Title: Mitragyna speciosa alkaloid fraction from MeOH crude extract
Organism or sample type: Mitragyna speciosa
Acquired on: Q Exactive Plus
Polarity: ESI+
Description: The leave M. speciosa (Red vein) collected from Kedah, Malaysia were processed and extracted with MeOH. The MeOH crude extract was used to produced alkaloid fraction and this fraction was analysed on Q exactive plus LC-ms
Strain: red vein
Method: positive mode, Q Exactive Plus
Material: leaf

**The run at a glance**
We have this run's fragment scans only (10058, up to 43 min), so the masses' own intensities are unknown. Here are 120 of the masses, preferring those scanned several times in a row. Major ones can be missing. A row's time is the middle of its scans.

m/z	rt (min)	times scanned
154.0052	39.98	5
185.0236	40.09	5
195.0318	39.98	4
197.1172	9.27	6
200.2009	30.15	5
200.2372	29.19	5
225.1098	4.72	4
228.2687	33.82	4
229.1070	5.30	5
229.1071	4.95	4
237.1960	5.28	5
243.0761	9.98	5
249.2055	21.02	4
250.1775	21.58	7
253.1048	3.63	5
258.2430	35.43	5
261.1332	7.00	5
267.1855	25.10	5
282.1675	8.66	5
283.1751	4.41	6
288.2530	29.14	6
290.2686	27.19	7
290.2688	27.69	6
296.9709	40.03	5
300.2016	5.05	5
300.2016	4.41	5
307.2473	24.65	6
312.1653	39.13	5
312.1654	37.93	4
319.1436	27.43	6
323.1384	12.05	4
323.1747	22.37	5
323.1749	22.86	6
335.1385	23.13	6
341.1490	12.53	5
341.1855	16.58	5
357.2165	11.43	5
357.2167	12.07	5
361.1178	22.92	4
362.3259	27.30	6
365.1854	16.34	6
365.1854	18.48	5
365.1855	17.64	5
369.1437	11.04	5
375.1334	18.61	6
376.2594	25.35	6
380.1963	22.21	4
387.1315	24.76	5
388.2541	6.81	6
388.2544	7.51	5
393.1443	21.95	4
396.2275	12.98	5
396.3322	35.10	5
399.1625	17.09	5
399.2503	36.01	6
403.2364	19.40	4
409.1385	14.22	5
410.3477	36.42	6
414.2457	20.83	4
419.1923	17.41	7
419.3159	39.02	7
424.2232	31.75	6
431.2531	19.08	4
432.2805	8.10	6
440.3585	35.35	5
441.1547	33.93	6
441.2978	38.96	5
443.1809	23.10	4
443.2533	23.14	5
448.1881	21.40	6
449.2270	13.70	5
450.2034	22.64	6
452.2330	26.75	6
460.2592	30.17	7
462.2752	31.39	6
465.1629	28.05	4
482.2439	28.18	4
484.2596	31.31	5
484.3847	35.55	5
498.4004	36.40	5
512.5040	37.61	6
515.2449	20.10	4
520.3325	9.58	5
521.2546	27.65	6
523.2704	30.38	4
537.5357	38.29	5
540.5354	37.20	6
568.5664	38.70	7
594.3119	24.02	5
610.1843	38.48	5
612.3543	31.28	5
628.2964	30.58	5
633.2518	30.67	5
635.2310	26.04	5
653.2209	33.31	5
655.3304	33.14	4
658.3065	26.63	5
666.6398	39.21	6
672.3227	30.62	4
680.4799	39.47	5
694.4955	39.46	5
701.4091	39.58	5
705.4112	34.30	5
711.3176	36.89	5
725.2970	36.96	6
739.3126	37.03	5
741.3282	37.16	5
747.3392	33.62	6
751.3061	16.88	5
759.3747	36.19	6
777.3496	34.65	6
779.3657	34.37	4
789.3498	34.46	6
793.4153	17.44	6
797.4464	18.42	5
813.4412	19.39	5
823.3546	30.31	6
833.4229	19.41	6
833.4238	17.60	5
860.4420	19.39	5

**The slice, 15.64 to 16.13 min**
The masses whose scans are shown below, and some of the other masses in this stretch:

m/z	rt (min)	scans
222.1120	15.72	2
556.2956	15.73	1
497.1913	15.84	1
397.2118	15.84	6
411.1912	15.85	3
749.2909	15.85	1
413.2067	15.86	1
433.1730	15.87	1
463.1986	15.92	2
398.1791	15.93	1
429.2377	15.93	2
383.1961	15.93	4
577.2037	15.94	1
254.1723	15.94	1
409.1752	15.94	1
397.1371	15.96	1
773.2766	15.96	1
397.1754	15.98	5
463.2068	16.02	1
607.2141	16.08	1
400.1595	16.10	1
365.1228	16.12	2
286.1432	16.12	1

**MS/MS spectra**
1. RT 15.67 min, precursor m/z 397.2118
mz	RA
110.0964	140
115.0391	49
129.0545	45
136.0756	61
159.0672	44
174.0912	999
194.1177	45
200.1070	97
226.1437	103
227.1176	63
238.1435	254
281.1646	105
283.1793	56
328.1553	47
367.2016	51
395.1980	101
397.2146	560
Ion C23H29N2O4+, likely [M+H]+ of C23H28N2O4; structure open.
Peak formulas, by exact mass: 397.2146 precursor; 367.2016 C22H27N2O3+ (CH2O lost); 328.1553 C19H22NO4+ (C4H7N lost); 283.1793 C18H23N2O+ (C5H6O3 lost); 281.1646 C18H21N2O+ (C5H8O3 lost); 238.1435 C13H20NO3+ (C10H9NO lost); 227.1176 C14H15N2O+ (C9H14O3 lost); 226.1437 C12H20NO3+ (C11H9NO lost); 200.1070 C13H14NO+ (C10H15NO3 lost); 194.1177 C11H16NO2+; 174.0912 C11H12NO+; 136.0756 C8H10NO+; 129.0545 C6H9O3+; 115.0391 C5H7O3+; 110.0964 C7H12N+
Ranked candidates for C23H28N2O4 [M+H]+: 0.16 Paynantheine, C=CC1CN2CCc3c([nH]c4cccc(OC)c34)C2CC1C(=COC)C(=O)OC; 0.84 none of these

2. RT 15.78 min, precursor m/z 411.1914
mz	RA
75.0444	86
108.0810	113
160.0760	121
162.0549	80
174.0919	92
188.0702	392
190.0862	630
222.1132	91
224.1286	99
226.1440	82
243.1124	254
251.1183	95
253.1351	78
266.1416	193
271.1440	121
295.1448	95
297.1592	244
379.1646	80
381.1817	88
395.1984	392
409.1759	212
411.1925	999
Composition C23H27N2O5+; not identified further.
Peak formulas, by exact mass: 411.1925 precursor; 381.1817 C22H25N2O4+ (CH2O lost); 379.1646 C22H23N2O4+ (CH4O lost); 297.1592 C18H21N2O2+ (C5H6O3 lost); 295.1448 C18H19N2O2+ (C5H8O3 lost); 271.1440 C16H19N2O2+ (C7H8O3 lost); 266.1416 C17H18N2O+•; 253.1351 C16H17N2O+ (C7H10O4 lost); 251.1183 C16H15N2O+ (C7H12O4 lost); 243.1124 C14H15N2O2+ (C9H12O3 lost); 226.1440 C12H20NO3+ (C11H7NO2 lost); 224.1286 C12H18NO3+ (C11H9NO2 lost); 222.1132 C12H16NO3+ (C11H11NO2 lost); 190.0862 C11H12NO2+; 188.0702 C11H10NO2+; 174.0919 C11H12NO+; 162.0549 C9H8NO2+; 160.0760 C10H10NO+; 108.0810 C7H10N+; 75.0444 C3H7O2+

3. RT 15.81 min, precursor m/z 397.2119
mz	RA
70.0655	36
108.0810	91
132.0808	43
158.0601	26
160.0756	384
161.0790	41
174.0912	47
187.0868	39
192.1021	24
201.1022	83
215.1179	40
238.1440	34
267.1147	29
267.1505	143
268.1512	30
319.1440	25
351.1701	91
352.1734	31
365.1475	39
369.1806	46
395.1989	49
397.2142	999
Level 3: related to the [M+H]+ ion of Isocorynoxeine, C=CC1CN2CCC3(C(=O)Nc4ccccc43)C2CC1C(=COC)C(=O)OC, with +CH2 (+14.0157 Da). 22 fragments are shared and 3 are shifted. So [M+H]+ of C23H28N2O4. The scaffold is a hypothesis.
Peak formulas, by exact mass: 397.2142 precursor; 351.1701 C21H23N2O3+ (C2H6O lost); 319.1440 C20H19N2O2+; 267.1505 C17H19N2O+ (C6H10O3 lost); 238.1440 C13H20NO3+ (C10H9NO lost); 215.1179 C13H15N2O+ (C10H14O3 lost); 201.1022 C12H13N2O+ (C11H16O3 lost); 192.1021 C11H14NO2+; 187.0868 C11H11N2O+; 174.0912 C11H12NO+; 160.0756 C10H10NO+; 158.0601 C10H8NO+; 132.0808 C9H10N+; 108.0810 C7H10N+; 70.0655 C4H8N+

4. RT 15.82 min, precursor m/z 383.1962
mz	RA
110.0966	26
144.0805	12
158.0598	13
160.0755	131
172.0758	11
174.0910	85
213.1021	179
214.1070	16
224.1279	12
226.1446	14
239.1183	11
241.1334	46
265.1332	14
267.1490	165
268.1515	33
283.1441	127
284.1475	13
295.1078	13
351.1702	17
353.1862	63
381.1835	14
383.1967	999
Composition C22H27N2O4+; not identified further.
Peak formulas, by exact mass: 383.1967 precursor; 353.1862 C21H25N2O3+ (CH2O lost); 351.1702 C21H23N2O3+ (CH4O lost); 295.1078 C17H15N2O3+ (C5H12O lost); 283.1441 C17H19N2O2+ (C5H8O2 lost); 267.1490 C17H19N2O+ (C5H8O3 lost); 265.1332 C17H17N2O+ (C5H10O3 lost); 241.1334 C15H17N2O+ (C7H10O3 lost); 239.1183 C15H15N2O+ (C7H12O3 lost); 226.1446 C12H20NO3+ (C10H7NO lost); 224.1279 C12H18NO3+ (C10H9NO lost); 213.1021 C13H13N2O+ (C9H14O3 lost); 174.0910 C11H12NO+; 172.0758 C11H10NO+; 160.0755 C10H10NO+; 158.0598 C10H8NO+; 144.0805 C10H10N+; 110.0966 C7H12N+

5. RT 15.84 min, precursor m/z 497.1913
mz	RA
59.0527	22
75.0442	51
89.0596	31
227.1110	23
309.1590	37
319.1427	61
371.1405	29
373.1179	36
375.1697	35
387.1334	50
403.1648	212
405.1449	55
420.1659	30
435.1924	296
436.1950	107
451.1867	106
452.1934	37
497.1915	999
Neutral losses: CH2O2 to 451.1867. By mass alone: 89.0596 C4H9O2+, 75.0442 C3H7O2+.

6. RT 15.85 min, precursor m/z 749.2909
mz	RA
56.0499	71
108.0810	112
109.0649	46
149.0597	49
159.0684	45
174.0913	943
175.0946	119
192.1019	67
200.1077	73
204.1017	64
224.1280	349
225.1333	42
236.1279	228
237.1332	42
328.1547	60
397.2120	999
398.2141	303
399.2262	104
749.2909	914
By mass alone: 108.0810 C7H10N+, 56.0499 C3H6N+.

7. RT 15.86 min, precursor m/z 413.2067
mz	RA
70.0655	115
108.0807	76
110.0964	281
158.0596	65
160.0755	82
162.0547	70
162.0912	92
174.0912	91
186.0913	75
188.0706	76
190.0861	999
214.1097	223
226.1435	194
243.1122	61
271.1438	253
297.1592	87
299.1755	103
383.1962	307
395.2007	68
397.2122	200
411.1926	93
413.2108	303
Ion C23H29N2O5+, likely [M+H]+ of C23H28N2O5; structure open.
Peak formulas, by exact mass: 413.2108 precursor; 383.1962 C22H27N2O4+ (CH2O lost); 299.1755 C18H23N2O2+ (C5H6O3 lost); 297.1592 C18H21N2O2+ (C5H8O3 lost); 271.1438 C16H19N2O2+ (C7H10O3 lost); 243.1122 C14H15N2O2+ (C9H14O3 lost); 226.1435 C12H20NO3+ (C11H9NO2 lost); 214.1097 C13H14N2O+•; 190.0861 C11H12NO2+; 188.0706 C11H10NO2+; 186.0913 C12H12NO+; 174.0912 C11H12NO+; 162.0912 C10H12NO+; 162.0547 C9H8NO2+; 160.0755 C10H10NO+; 158.0596 C10H8NO+; 110.0964 C7H12N+; 108.0807 C7H10N+; 70.0655 C4H8N+

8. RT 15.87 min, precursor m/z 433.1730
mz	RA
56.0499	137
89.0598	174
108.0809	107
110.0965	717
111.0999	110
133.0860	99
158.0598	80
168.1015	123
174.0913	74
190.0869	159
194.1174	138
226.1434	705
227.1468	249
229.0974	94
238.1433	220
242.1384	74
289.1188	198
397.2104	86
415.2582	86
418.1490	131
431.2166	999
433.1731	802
Ion C23H26N2NaO5+, likely [M+Na]+ of C23H26N2O5; structure open. This ion alone may not settle the call.
Peak formulas, by exact mass: 433.1731 precursor; 418.1490 C22H23N2NaO5+•; 242.1384 C12H20NO4+ (C11H6NNaO lost); 238.1433 C13H20NO3+ (C10H6NNaO2 lost); 229.0974 C13H13N2O2+; 226.1434 C12H20NO3+; 194.1174 C11H16NO2+; 190.0869 C11H12NO2+; 174.0913 C11H12NO+; 168.1015 C9H14NO2+; 158.0598 C10H8NO+; 110.0965 C7H12N+; 108.0809 C7H10N+; 56.0499 C3H6N+

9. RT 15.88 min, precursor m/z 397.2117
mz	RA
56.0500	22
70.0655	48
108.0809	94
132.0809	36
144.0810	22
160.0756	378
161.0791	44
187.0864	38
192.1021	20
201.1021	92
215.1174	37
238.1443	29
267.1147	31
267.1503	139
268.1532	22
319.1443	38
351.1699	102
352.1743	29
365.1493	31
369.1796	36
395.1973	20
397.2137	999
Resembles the [M+H]+ spectrum of Isocorynoxeine (C=CC1CN2CCC3(C(=O)Nc4ccccc43)C2CC1C(=COC)C(=O)OC, m/z 383.1965); the precursor differs by +CH2. (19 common, 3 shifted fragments) So [M+H]+ of C23H28N2O4. The link is tentative.
Peak formulas, by exact mass: 397.2137 precursor; 351.1699 C21H23N2O3+ (C2H6O lost); 319.1443 C20H19N2O2+; 267.1503 C17H19N2O+ (C6H10O3 lost); 238.1443 C13H20NO3+ (C10H9NO lost); 215.1174 C13H15N2O+ (C10H14O3 lost); 201.1021 C12H13N2O+ (C11H16O3 lost); 192.1021 C11H14NO2+; 187.0864 C11H11N2O+; 160.0756 C10H10NO+; 144.0810 C10H10N+; 132.0809 C9H10N+; 108.0809 C7H10N+; 70.0655 C4H8N+; 56.0500 C3H6N+

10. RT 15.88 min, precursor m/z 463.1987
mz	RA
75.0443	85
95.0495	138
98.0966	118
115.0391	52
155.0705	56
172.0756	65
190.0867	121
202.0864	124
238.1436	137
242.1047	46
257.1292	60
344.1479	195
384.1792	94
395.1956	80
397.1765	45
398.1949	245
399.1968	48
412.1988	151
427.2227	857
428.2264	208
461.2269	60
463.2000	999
Neutral losses: HCl to 427.2227. By mass alone: 155.0705 C8H11O3+, 115.0391 C5H7O3+, 98.0966 C6H12N+, 95.0495 C6H7O+, 75.0443 C3H7O2+.

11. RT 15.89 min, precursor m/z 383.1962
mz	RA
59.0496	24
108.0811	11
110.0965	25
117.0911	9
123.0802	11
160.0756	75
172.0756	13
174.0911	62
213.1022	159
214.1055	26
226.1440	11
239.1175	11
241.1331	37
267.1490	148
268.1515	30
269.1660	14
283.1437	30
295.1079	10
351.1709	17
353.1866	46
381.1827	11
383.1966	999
Composition C22H27N2O4+; not identified further.
Peak formulas, by exact mass: 383.1966 precursor; 353.1866 C21H25N2O3+ (CH2O lost); 351.1709 C21H23N2O3+ (CH4O lost); 295.1079 C17H15N2O3+ (C5H12O lost); 283.1437 C17H19N2O2+ (C5H8O2 lost); 269.1660 C17H21N2O+ (C5H6O3 lost); 267.1490 C17H19N2O+ (C5H8O3 lost); 241.1331 C15H17N2O+ (C7H10O3 lost); 239.1175 C15H15N2O+ (C7H12O3 lost); 226.1440 C12H20NO3+ (C10H7NO lost); 213.1022 C13H13N2O+ (C9H14O3 lost); 174.0911 C11H12NO+; 172.0756 C11H10NO+; 160.0756 C10H10NO+; 123.0802 C8H11O+; 117.0911 C6H13O2+; 110.0965 C7H12N+; 108.0811 C7H10N+; 59.0496 C3H7O+

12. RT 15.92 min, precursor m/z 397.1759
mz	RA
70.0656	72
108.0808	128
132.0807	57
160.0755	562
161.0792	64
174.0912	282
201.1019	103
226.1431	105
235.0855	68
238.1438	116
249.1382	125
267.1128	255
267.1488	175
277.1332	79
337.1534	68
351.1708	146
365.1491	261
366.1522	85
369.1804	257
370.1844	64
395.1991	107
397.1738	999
Ion C22H25N2O5+, likely [M+H]+ of C22H24N2O5; structure open.
Peak formulas, by exact mass: 397.1738 precursor; 369.1804 C21H25N2O4+ (CO lost); 365.1491 C21H21N2O4+ (CH4O lost); 351.1708 C21H23N2O3+ (CH2O2 lost); 337.1534 C20H21N2O3+ (C2H4O2 lost); 277.1332 C18H17N2O+ (C4H8O4 lost); 267.1488 C17H19N2O+ (C5H6O4 lost); 267.1128 C16H15N2O2+ (C6H10O3 lost); 249.1382 C17H17N2+ (C5H8O5 lost); 238.1438 C13H20NO3+ (C9H5NO2 lost); 235.0855 C15H11N2O+ (C7H14O4 lost); 226.1431 C12H20NO3+ (C10H5NO2 lost); 201.1019 C12H13N2O+ (C10H12O4 lost); 174.0912 C11H12NO+; 160.0755 C10H10NO+; 132.0807 C9H10N+; 108.0808 C7H10N+; 70.0656 C4H8N+

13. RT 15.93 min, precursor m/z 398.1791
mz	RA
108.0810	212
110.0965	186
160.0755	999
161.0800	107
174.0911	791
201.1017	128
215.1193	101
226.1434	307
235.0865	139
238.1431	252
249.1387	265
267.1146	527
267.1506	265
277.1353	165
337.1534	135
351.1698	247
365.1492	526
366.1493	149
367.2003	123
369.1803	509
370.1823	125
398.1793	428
Ion C22H25N2O5+, likely [M+H]+ of C22H24N2O5; structure open. The selected precursor is its M+1 isotope peak.

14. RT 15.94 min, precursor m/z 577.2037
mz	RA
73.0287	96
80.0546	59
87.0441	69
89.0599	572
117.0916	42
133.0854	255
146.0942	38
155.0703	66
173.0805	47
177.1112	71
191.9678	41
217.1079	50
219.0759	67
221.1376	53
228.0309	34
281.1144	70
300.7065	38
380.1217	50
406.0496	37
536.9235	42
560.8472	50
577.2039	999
By mass alone: 117.0916 C6H13O2+, 89.0599 C4H9O2+, 87.0441 C4H7O2+, 73.0287 C3H5O2+.

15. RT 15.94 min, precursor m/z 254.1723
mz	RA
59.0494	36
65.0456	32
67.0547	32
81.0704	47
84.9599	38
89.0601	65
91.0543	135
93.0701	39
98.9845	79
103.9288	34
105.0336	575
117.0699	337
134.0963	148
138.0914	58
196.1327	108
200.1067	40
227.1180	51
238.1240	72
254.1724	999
By mass alone: 89.0601 C4H9O2+, 59.0494 C3H7O+.

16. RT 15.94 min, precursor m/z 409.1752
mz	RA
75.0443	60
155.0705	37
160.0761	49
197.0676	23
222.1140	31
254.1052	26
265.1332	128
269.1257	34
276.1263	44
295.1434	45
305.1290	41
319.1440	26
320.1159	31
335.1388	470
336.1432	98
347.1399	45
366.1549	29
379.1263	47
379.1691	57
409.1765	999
Tentative composition C23H25N2O5+.
Peak formulas, by exact mass: 409.1765 precursor; 347.1399 C21H19N2O3+ (C2H6O2 lost); 335.1388 C20H19N2O3+ (C3H6O2 lost); 319.1440 C20H19N2O2+ (C3H6O3 lost); 305.1290 C19H17N2O2+ (C4H8O3 lost); 295.1434 C18H19N2O2+ (C5H6O3 lost); 265.1332 C17H17N2O+ (C6H8O4 lost); 222.1140 C12H16NO3+ (C11H9NO2 lost); 160.0761 C10H10NO+; 155.0705 C8H11O3+; 75.0443 C3H7O2+
Ranked candidates for C23H24N2O5 [M+H]+: 0.14 CCOC(=O)C1(O)CC2=C3c4c(c5ccccc5n4C1=O)CCN3C(=O)C(CC)C2; 0.86 none of these

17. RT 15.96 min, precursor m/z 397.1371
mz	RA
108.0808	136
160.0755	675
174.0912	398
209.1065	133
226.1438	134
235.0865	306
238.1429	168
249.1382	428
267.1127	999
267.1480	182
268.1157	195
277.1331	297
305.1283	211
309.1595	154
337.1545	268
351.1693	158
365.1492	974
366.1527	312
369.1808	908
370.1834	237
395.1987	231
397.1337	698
By mass alone: 108.0808 C7H10N+.

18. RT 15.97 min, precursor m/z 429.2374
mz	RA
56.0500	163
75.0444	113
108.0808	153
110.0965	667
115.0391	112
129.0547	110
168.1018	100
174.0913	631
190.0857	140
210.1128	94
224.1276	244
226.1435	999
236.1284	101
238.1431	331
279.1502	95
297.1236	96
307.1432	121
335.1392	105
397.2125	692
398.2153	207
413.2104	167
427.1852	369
Ion C24H33N2O5+, likely [M+H]+ of C24H32N2O5; structure open.
Peak formulas, by exact mass: 397.2125 C23H29N2O4+ (CH4O lost); 307.1432 C16H21NO5+•; 297.1236 C17H17N2O3+ (C7H16O2 lost); 279.1502 C18H19N2O+ (C6H14O4 lost); 238.1431 C13H20NO3+ (C11H13NO2 lost); 236.1284 C13H18NO3+ (C11H15NO2 lost); 226.1435 C12H20NO3+; 224.1276 C12H18NO3+; 210.1128 C11H16NO3+; 190.0857 C11H12NO2+; 174.0913 C11H12NO+; 168.1018 C9H14NO2+; 129.0547 C6H9O3+; 115.0391 C5H7O3+; 110.0965 C7H12N+; 108.0808 C7H10N+; 75.0444 C3H7O2+; 56.0500 C3H6N+

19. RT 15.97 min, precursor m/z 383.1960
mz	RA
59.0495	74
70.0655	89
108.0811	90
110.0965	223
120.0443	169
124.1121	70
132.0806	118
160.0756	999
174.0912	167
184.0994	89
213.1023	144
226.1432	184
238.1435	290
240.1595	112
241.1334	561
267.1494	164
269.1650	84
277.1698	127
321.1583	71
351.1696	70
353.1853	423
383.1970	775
Composition C22H27N2O4+; not identified further. Possibly formed in the source.
Peak formulas, by exact mass: 383.1970 precursor; 353.1853 C21H25N2O3+ (CH2O lost); 351.1696 C21H23N2O3+ (CH4O lost); 321.1583 C20H21N2O2+ (C2H6O2 lost); 277.1698 C19H21N2+ (C3H6O4 lost); 269.1650 C17H21N2O+ (C5H6O3 lost); 267.1494 C17H19N2O+ (C5H8O3 lost); 241.1334 C15H17N2O+ (C7H10O3 lost); 240.1595 C13H22NO3+ (C9H5NO lost); 238.1435 C13H20NO3+ (C9H7NO lost); 226.1432 C12H20NO3+ (C10H7NO lost); 213.1023 C13H13N2O+ (C9H14O3 lost); 174.0912 C11H12NO+; 160.0756 C10H10NO+; 132.0806 C9H10N+; 124.1121 C8H14N+; 120.0443 C7H6NO+; 110.0965 C7H12N+; 108.0811 C7H10N+; 70.0655 C4H8N+; 59.0495 C3H7O+

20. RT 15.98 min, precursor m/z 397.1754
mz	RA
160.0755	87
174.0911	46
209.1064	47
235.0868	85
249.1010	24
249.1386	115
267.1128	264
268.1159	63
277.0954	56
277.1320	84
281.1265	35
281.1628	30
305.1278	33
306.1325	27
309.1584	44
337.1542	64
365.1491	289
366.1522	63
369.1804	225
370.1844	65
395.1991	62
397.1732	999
Ion C22H25N2O5+, likely [M+H]+ of C22H24N2O5; structure open.
Peak formulas, by exact mass: 397.1732 precursor; 369.1804 C21H25N2O4+ (CO lost); 365.1491 C21H21N2O4+ (CH4O lost); 337.1542 C20H21N2O3+ (C2H4O2 lost); 309.1584 C19H21N2O2+ (C3H4O3 lost); 306.1325 C16H20NO5+ (C6H5N lost); 305.1278 C19H17N2O2+ (C3H8O3 lost); 281.1265 C14H19NO5+•; 277.1320 C18H17N2O+ (C4H8O4 lost); 277.0954 C14H15NO5+•; 267.1128 C16H15N2O2+ (C6H10O3 lost); 249.1386 C17H17N2+ (C5H8O5 lost); 249.1010 C16H13N2O+ (C6H12O4 lost); 235.0868 C15H11N2O+ (C7H14O4 lost); 209.1064 C14H13N2+ (C8H12O5 lost); 174.0911 C11H12NO+; 160.0755 C10H10NO+

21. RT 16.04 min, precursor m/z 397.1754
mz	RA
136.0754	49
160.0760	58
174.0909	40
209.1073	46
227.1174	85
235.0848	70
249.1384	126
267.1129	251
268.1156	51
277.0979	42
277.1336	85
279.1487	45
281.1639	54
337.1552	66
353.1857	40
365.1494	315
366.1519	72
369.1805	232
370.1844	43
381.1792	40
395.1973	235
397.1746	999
Ion C22H25N2O5+, likely [M+H]+ of C22H24N2O5; structure open.
Peak formulas, by exact mass: 397.1746 precursor; 369.1805 C21H25N2O4+ (CO lost); 365.1494 C21H21N2O4+ (CH4O lost); 353.1857 C21H25N2O3+ (CO2 lost); 337.1552 C20H21N2O3+ (C2H4O2 lost); 281.1639 C18H21N2O+ (C4H4O4 lost); 279.1487 C18H19N2O+ (C4H6O4 lost); 277.1336 C18H17N2O+ (C4H8O4 lost); 277.0979 C17H13N2O2+ (C5H12O3 lost); 267.1129 C16H15N2O2+ (C6H10O3 lost); 249.1384 C17H17N2+ (C5H8O5 lost); 235.0848 C12H13NO4+•; 227.1174 C14H15N2O+ (C8H10O4 lost); 209.1073 C14H13N2+ (C8H12O5 lost); 174.0909 C11H12NO+; 160.0760 C10H10NO+; 136.0754 C8H10NO+

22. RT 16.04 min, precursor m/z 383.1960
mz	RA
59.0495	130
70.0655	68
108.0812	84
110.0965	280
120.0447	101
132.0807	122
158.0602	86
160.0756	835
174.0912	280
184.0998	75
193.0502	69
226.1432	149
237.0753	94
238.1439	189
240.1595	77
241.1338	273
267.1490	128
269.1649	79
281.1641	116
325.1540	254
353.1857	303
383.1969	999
Composition C22H27N2O4+; not identified further. Possibly formed in the source.
Peak formulas, by exact mass: 383.1969 precursor; 353.1857 C21H25N2O3+ (CH2O lost); 325.1540 C19H21N2O3+ (C3H6O lost); 281.1641 C18H21N2O+ (C4H6O3 lost); 269.1649 C17H21N2O+ (C5H6O3 lost); 267.1490 C17H19N2O+ (C5H8O3 lost); 241.1338 C15H17N2O+ (C7H10O3 lost); 240.1595 C13H22NO3+ (C9H5NO lost); 238.1439 C13H20NO3+ (C9H7NO lost); 226.1432 C12H20NO3+ (C10H7NO lost); 193.0502 C10H9O4+ (C12H18N2 lost); 174.0912 C11H12NO+; 160.0756 C10H10NO+; 158.0602 C10H8NO+; 132.0807 C9H10N+; 120.0447 C7H6NO+; 110.0965 C7H12N+; 108.0812 C7H10N+; 70.0655 C4H8N+; 59.0495 C3H7O+

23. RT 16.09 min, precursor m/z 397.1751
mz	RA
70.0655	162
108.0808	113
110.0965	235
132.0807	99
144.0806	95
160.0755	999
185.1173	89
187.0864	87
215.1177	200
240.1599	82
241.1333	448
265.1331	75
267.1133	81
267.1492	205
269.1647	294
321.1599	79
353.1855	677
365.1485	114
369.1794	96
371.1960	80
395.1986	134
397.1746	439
Tentative composition C22H25N2O5+.
Peak formulas, by exact mass: 397.1746 precursor; 369.1794 C21H25N2O4+ (CO lost); 365.1485 C21H21N2O4+ (CH4O lost); 353.1855 C21H25N2O3+ (CO2 lost); 321.1599 C20H21N2O2+ (C2H4O3 lost); 269.1647 C17H21N2O+ (C5H4O4 lost); 267.1492 C17H19N2O+ (C5H6O4 lost); 267.1133 C16H15N2O2+ (C6H10O3 lost); 265.1331 C17H17N2O+ (C5H8O4 lost); 241.1333 C15H17N2O+ (C7H8O4 lost); 215.1177 C13H15N2O+ (C9H10O4 lost); 187.0864 C11H11N2O+; 185.1173 C10H17O3+; 160.0755 C10H10NO+; 144.0806 C10H10N+; 132.0807 C9H10N+; 110.0965 C7H12N+; 108.0808 C7H10N+; 70.0655 C4H8N+

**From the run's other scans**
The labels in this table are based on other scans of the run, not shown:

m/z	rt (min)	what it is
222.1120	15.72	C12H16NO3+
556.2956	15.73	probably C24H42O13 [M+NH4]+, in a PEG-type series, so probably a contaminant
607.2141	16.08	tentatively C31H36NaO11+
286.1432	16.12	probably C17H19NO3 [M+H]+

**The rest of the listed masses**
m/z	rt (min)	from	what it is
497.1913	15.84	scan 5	unknown
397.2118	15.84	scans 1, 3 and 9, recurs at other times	probably C23H28N2O4 [M+H]+ (perhaps background, or a peak's tail)
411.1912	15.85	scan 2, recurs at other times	C23H27N2O5+ (perhaps background, or a peak's tail)
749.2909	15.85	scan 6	unknown
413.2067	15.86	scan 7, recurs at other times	probably C23H28N2O5 [M+H]+ (perhaps background, or a peak's tail)
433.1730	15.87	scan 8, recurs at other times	probably C23H26N2O5 [M+Na]+ (perhaps background, or a peak's tail)
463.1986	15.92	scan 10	unknown
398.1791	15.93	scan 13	perhaps an isotope peak of C22H25N2O5+
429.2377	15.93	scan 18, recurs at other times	probably C24H32N2O5 [M+H]+ (perhaps background, or a peak's tail)
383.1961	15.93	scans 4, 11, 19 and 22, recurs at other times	C22H27N2O4+ (perhaps background, or a peak's tail)
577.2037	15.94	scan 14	unknown
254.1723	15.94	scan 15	unknown
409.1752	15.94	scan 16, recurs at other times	tentatively C23H25N2O5+ (perhaps background, or a peak's tail)
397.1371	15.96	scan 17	unknown
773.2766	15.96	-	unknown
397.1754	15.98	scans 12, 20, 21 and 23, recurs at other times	probably C22H24N2O5 [M+H]+ (perhaps background, or a peak's tail)
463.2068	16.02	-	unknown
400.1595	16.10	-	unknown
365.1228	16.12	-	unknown